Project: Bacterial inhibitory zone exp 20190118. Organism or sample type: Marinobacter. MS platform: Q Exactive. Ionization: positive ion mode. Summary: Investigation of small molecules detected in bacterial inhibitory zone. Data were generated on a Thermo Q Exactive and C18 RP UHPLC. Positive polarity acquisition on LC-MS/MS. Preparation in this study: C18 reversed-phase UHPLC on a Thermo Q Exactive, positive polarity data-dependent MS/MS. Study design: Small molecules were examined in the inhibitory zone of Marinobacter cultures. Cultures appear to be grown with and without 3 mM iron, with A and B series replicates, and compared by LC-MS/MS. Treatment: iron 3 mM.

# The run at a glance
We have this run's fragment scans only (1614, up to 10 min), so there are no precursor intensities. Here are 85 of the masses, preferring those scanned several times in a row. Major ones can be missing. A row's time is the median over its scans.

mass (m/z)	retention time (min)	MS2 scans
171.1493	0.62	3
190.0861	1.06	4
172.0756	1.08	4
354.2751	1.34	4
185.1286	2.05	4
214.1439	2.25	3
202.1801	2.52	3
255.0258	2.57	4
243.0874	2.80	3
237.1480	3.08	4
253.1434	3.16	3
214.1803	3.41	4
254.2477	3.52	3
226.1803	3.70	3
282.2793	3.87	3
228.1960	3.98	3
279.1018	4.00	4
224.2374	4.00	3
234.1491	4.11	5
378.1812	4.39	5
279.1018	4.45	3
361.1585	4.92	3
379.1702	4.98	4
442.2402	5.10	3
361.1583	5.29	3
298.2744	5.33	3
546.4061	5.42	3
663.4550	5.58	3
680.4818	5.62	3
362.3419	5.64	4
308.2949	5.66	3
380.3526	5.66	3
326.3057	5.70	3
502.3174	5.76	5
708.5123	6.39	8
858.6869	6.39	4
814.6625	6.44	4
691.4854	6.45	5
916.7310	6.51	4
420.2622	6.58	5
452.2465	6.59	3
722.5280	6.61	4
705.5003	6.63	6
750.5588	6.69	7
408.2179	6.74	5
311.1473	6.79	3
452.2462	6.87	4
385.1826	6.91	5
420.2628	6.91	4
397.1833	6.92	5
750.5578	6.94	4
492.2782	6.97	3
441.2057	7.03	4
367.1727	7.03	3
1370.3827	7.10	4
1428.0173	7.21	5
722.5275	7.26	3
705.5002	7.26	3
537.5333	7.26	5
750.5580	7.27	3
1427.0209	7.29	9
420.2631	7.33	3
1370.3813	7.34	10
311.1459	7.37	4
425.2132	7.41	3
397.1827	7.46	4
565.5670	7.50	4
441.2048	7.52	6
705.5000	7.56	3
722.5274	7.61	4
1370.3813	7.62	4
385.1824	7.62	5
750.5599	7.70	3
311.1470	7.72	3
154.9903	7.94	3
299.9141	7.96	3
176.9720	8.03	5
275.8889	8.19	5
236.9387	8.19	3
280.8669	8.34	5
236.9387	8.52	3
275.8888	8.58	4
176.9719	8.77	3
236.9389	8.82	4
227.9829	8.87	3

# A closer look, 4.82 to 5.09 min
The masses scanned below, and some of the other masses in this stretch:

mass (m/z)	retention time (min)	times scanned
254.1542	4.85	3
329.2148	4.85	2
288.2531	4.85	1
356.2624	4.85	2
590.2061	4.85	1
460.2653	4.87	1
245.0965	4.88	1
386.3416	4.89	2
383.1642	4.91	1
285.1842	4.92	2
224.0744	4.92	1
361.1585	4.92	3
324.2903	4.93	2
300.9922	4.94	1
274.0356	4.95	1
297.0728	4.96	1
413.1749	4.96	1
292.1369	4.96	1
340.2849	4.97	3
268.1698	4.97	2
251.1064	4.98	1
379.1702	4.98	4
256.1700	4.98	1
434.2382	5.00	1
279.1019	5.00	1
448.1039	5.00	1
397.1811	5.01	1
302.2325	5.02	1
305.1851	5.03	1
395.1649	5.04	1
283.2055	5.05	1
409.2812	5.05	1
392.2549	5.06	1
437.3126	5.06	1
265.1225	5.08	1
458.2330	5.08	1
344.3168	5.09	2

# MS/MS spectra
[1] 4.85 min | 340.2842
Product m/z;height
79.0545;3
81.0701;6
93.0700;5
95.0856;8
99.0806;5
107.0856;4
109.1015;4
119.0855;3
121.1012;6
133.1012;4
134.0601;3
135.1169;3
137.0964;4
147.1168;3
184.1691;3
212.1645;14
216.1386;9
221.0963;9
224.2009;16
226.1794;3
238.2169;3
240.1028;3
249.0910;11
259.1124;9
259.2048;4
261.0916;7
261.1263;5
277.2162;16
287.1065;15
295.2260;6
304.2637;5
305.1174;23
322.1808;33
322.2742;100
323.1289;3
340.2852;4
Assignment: Composition C20H38NO3+; not identified further.
Peak assignments: 81.0701: C6H9+ | 93.0700: C7H9+ | 95.0856: C7H11+ | 99.0806: C6H11O+ | 109.1015: C8H13+ | 121.1012: C9H13+ | 133.1012: C10H13+ | 137.0964: C9H13O+ | 212.1645: C12H22NO2+ | 224.2009: C14H26NO+ | 277.2162: C18H29O2+ | 295.2260: C18H31O3+ loss of C2H7N | 304.2637: C20H34NO+ loss of 2 H2O | 322.2742: C20H36NO2+ loss of H2O | 340.2852: C20H38NO3+ precursor

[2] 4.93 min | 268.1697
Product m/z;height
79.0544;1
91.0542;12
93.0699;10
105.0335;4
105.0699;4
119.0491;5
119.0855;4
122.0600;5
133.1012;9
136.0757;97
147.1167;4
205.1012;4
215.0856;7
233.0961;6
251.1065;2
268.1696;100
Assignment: Composition C18H22NO+; not identified further. Likely class: Benzene and substituted derivatives.
Peak assignments: 91.0542: C7H7+ | 93.0699: C7H9+ | 105.0699: C8H9+ | 119.0491: C8H7O+ | 119.0855: C9H11+ | 122.0600: C7H8NO+ | 133.1012: C10H13+ | 136.0757: C8H10NO+ | 147.1167: C11H15+ | 268.1696: C18H22NO+ precursor

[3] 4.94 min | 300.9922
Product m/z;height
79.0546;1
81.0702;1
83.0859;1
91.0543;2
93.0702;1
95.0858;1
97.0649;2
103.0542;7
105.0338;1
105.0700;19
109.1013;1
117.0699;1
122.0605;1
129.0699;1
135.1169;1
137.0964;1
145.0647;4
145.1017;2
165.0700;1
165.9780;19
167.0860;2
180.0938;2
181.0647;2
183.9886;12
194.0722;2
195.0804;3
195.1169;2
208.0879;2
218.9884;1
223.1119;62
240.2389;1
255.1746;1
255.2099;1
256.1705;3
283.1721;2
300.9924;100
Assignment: Tentative composition C14H9N2S3+. This spectrum alone may not be enough to confirm it.

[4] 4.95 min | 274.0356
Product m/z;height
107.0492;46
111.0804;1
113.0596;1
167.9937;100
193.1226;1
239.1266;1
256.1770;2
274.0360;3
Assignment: Ion C14H12NOS2+, likely [M+H]+ of C14H11NOS2; structure open.
Peak assignments: 107.0492: C7H7O+ | 167.9937: C7H6NS2+ | 274.0360: C14H12NOS2+ precursor
Candidates for C14H11NOS2 [M+H]+, with the chance of each: 4-(1,3-benzothiazol-2-ylsulfanylmethyl)phenol, Oc1ccc(CSc2nc3ccccc3s2)cc1 10% | 3-[(4-hydroxyphenyl)methyl]-1,3-benzothiazole-2-thione, Oc1ccc(Cn2c(=S)sc3ccccc32)cc1 3% | none of these 87%

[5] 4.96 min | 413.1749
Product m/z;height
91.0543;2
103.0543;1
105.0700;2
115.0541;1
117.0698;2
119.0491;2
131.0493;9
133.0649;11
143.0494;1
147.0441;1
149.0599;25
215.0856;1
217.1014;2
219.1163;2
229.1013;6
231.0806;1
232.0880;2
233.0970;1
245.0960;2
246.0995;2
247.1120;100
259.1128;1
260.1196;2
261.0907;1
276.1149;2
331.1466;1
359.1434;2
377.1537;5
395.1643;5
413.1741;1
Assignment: Tentative composition C27H25O4+.
Peak assignments: 131.0493: C9H7O+ | 133.0649: C9H9O+ | 149.0599: C9H9O2+ | 229.1013: C18H13+ | 247.1120: C18H15O+ | 377.1537: C27H21O2+ loss of 2 H2O | 395.1643: C27H23O3+ loss of H2O | 413.1741: C27H25O4+ precursor

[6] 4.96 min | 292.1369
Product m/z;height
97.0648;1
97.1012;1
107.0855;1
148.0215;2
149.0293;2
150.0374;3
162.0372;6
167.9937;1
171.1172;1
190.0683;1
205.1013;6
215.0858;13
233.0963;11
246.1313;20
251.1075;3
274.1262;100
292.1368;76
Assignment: Ion C16H22NO2S+, likely [M+H]+ of C16H21NO2S; structure open. Likely class: Benzothiazoles.
Peak assignments: 162.0372: C9H8NS+ | 205.1013: C16H13+ | 246.1313: C15H20NS+ loss of CH2O2 | 274.1262: C16H20NOS+ loss of H2O | 292.1368: C16H22NO2S+ precursor
Candidates for C16H21NO2S [M+H]+, with the chance of each: O=C(O)CCCCCCCCc1nc2ccccc2s1 (in silico) 22% | none of these 78%

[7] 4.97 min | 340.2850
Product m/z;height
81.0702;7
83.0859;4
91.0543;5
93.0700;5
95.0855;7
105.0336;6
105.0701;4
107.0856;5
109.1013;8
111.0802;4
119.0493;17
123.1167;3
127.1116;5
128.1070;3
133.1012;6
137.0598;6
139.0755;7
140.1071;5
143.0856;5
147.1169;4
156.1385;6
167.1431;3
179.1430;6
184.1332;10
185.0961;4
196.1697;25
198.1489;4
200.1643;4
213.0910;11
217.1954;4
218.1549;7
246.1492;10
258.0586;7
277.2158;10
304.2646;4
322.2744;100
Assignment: Composition C20H38NO3+; not identified further.
Peak assignments: 81.0702: C6H9+ | 83.0859: C6H11+ | 91.0543: C7H7+ | 93.0700: C7H9+ | 95.0855: C7H11+ | 105.0336: C7H5O+ | 107.0856: C8H11+ | 109.1013: C8H13+ | 119.0493: C8H7O+ | 127.1116: C8H15O+ | 133.1012: C10H13+ | 137.0598: C8H9O2+ | 139.0755: C8H11O2+ | 140.1071: C8H14NO+ | 143.0856: C11H11+ | 147.1169: C11H15+ | 156.1385: C9H18NO+ | 179.1430: C12H19O+ | 184.1332: C10H18NO2+ | 196.1697: C12H22NO+ | 277.2158: C18H29O2+ | 304.2646: C20H34NO+ loss of 2 H2O | 322.2744: C20H36NO2+ loss of H2O

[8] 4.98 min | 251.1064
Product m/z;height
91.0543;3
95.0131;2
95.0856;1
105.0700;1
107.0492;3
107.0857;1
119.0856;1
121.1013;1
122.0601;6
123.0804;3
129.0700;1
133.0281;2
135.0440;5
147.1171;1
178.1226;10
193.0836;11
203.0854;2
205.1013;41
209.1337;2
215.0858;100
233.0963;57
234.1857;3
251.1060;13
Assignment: Composition C17H15O2+; not identified further.
Peak assignments: 135.0440: C8H7O2+ | 205.1013: C16H13+ loss of CH2O2 | 215.0858: C17H11+ loss of 2 H2O | 233.0963: C17H13O+ loss of H2O | 251.1060: C17H15O2+ precursor

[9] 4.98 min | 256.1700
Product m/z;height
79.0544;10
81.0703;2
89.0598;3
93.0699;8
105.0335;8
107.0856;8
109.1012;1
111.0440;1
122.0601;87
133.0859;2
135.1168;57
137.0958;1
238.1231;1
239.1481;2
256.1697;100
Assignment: Composition C17H22NO+; not identified further. Likely class: Benzene and substituted derivatives.
Peak assignments: 79.0544: C6H7+ | 93.0699: C7H9+ | 105.0335: C7H5O+ | 107.0856: C8H11+ | 122.0601: C7H8NO+ | 135.1168: C10H15+ | 256.1697: C17H22NO+ precursor

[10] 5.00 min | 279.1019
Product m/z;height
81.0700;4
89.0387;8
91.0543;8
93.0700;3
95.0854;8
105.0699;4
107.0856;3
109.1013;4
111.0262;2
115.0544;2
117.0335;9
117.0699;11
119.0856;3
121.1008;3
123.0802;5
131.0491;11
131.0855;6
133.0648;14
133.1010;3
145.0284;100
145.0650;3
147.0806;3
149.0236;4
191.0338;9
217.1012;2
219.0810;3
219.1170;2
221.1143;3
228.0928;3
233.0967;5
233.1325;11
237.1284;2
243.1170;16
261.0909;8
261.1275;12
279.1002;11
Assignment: Composition C18H15O3+; not identified further.
Peak assignments: 81.0700: C6H9+ | 89.0387: C7H5+ | 91.0543: C7H7+ | 105.0699: C8H9+ | 117.0335: C8H5O+ | 117.0699: C9H9+ | 131.0491: C9H7O+ | 131.0855: C10H11+ | 133.0648: C9H9O+ | 145.0284: C9H5O2+ | 149.0236: C8H5O3+ | 233.0967: C17H13O+ loss of CH2O2 | 261.0909: C18H13O2+ loss of H2O | 279.1002: C18H15O3+ precursor

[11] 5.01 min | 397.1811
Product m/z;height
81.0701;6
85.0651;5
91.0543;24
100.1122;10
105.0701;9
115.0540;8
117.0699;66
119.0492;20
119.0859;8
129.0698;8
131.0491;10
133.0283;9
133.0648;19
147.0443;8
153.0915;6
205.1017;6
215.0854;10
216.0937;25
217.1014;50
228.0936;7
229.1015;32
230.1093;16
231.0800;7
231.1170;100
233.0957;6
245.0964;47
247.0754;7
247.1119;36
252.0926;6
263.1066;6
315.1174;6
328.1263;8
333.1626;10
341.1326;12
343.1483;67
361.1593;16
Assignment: Tentative composition C24H26FO4+.
Peak assignments: 81.0701: C6H9+ | 85.0651: C5H9O+ | 91.0543: C7H7+ | 115.0540: C9H7+ | 117.0699: C9H9+ | 119.0492: C8H7O+ | 129.0698: C10H9+ | 131.0491: C9H7O+ | 133.0283: C8H5O2+ | 133.0648: C9H9O+ | 215.0854: C17H11+ | 231.0800: C17H11O+ | 231.1170: C18H15+ | 233.0957: C17H13O+ | 247.0754: C17H11O2+ | 247.1119: C18H15O+ | 263.1066: C18H15O2+ | 315.1174: C22H16FO+ | 361.1593: C24H22FO2+ loss of 2 H2O

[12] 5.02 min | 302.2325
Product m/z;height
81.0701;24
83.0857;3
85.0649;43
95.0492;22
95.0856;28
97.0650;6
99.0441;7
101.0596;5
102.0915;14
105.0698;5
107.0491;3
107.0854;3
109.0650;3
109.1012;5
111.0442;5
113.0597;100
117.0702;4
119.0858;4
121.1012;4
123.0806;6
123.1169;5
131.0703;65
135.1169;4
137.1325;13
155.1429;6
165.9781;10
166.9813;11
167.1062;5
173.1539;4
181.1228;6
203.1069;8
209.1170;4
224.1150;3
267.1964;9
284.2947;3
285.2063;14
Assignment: Composition C16H32NO4+; not identified further.
Peak assignments: 81.0701: C6H9+ | 85.0649: C5H9O+ | 95.0492: C6H7O+ | 95.0856: C7H11+ | 97.0650: C6H9O+ | 99.0441: C5H7O2+ | 101.0596: C5H9O2+ | 105.0698: C8H9+ | 109.1012: C8H13+ | 111.0442: C6H7O2+ | 113.0597: C6H9O2+ | 117.0702: C9H9+ | 119.0858: C9H11+ | 121.1012: C9H13+ | 123.1169: C9H15+ | 131.0703: C6H11O3+ | 137.1325: C10H17+ | 155.1429: C10H19O+ | 267.1964: C16H27O3+ loss of H2O + NH3 | 285.2063: C16H29O4+ loss of NH3

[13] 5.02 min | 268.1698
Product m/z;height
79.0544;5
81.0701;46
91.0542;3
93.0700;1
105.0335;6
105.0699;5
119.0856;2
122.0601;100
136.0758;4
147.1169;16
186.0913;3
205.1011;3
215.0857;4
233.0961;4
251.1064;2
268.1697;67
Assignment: Composition C18H22NO+; not identified further.
Peak assignments: 79.0544: C6H7+ | 81.0701: C6H9+ | 105.0335: C7H5O+ | 105.0699: C8H9+ | 122.0601: C7H8NO+ | 147.1169: C11H15+ | 268.1697: C18H22NO+ precursor

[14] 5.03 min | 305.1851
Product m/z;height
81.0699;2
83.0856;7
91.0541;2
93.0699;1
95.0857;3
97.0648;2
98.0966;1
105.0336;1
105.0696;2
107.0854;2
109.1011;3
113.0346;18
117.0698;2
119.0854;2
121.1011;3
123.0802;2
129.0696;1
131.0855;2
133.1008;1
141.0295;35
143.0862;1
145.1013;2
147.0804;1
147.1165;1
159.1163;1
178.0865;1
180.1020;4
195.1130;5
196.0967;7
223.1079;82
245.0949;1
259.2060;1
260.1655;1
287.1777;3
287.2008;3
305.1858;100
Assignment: Fragments with one fitting formula: 141.0295 C5H5N2O3+, 113.0346 C4H5N2O2+, 83.0856 C6H11+. No confident formula. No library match.

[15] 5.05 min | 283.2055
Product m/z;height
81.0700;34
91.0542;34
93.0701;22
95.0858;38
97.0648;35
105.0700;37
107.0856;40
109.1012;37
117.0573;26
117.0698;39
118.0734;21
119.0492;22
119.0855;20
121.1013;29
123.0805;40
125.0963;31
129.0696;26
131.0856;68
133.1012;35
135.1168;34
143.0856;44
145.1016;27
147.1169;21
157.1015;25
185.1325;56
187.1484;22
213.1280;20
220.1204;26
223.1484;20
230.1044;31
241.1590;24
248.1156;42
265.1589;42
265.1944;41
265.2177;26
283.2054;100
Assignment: Composition C20H27O+; not identified further.
Peak assignments: 81.0700: C6H9+ | 91.0542: C7H7+ | 93.0701: C7H9+ | 95.0858: C7H11+ | 97.0648: C6H9O+ | 105.0700: C8H9+ | 107.0856: C8H11+ | 109.1012: C8H13+ | 117.0698: C9H9+ | 119.0492: C8H7O+ | 119.0855: C9H11+ | 121.1013: C9H13+ | 125.0963: C8H13O+ | 129.0696: C10H9+ | 131.0856: C10H11+ | 133.1012: C10H13+ | 135.1168: C10H15+ | 143.0856: C11H11+ | 145.1016: C11H13+ | 147.1169: C11H15+ | 157.1015: C12H13+ | 185.1325: C14H17+ loss of C6H10O | 187.1484: C14H19+ loss of C6H8O | 213.1280: C15H17O+ loss of C5H10 | 223.1484: C17H19+ loss of C3H8O | 241.1590: C17H21O+ loss of C3H6 | 265.1944: C20H25+ loss of H2O | 283.2054: C20H27O+ precursor

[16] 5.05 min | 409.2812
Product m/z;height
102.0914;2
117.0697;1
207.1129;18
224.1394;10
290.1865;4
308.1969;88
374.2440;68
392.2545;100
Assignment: Tentative composition C21H37N4O4+.
Peak assignments: 207.1129: C11H15N2O2+ | 224.1394: C11H18N3O2+ | 308.1969: C16H26N3O3+ | 374.2440: C21H32N3O3+ loss of H2O + NH3 | 392.2545: C21H34N3O4+ loss of NH3
Candidates for C21H33N3O4 [M+NH4]+, with the chance of each: CC(C)(C)C(=O)Nc1cc(NC(=O)C(C)(C)C)c(O)c(NC(=O)C(C)(C)C)c1 (in silico) 17% | none of these 83%

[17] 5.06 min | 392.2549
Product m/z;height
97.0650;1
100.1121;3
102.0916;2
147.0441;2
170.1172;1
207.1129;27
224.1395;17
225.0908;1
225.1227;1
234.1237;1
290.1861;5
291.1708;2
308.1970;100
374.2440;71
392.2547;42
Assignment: Tentative composition C21H34N3O4+.
Peak assignments: 207.1129: C11H15N2O2+ | 224.1395: C11H18N3O2+ | 290.1861: C16H24N3O2+ | 308.1970: C16H26N3O3+ loss of C5H8O | 374.2440: C21H32N3O3+ loss of H2O | 392.2547: C21H34N3O4+ precursor

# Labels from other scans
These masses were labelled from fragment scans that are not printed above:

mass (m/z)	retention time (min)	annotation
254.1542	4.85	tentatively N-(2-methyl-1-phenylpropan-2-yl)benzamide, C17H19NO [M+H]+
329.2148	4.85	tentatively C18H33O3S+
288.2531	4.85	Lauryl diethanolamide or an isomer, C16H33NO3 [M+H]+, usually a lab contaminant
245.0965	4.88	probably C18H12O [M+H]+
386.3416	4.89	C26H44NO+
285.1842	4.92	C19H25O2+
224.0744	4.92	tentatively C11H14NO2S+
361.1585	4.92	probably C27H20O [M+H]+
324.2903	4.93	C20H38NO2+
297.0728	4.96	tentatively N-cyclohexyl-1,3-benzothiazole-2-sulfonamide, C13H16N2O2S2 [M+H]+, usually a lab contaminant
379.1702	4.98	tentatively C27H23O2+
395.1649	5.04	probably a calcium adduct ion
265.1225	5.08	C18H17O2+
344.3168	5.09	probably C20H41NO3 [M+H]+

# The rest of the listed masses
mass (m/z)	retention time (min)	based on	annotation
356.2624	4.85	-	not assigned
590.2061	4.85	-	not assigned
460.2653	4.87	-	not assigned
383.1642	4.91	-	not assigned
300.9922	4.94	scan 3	tentatively C14H9N2S3+
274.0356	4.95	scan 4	probably C14H11NOS2 [M+H]+
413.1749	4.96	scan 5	tentatively C27H25O4+
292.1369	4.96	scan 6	probably C16H21NO2S [M+H]+
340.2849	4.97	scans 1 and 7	C20H38NO3+
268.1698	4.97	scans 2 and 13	C18H22NO+
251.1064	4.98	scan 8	C17H15O2+
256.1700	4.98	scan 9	C17H22NO+
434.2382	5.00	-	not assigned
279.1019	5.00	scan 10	C18H15O3+
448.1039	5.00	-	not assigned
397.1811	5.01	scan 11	tentatively C24H26FO4+
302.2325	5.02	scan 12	C16H32NO4+
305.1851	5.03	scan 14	not assigned
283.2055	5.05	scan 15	C20H27O+
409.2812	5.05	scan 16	tentatively C21H37N4O4+
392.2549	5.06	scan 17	tentatively C21H34N3O4+
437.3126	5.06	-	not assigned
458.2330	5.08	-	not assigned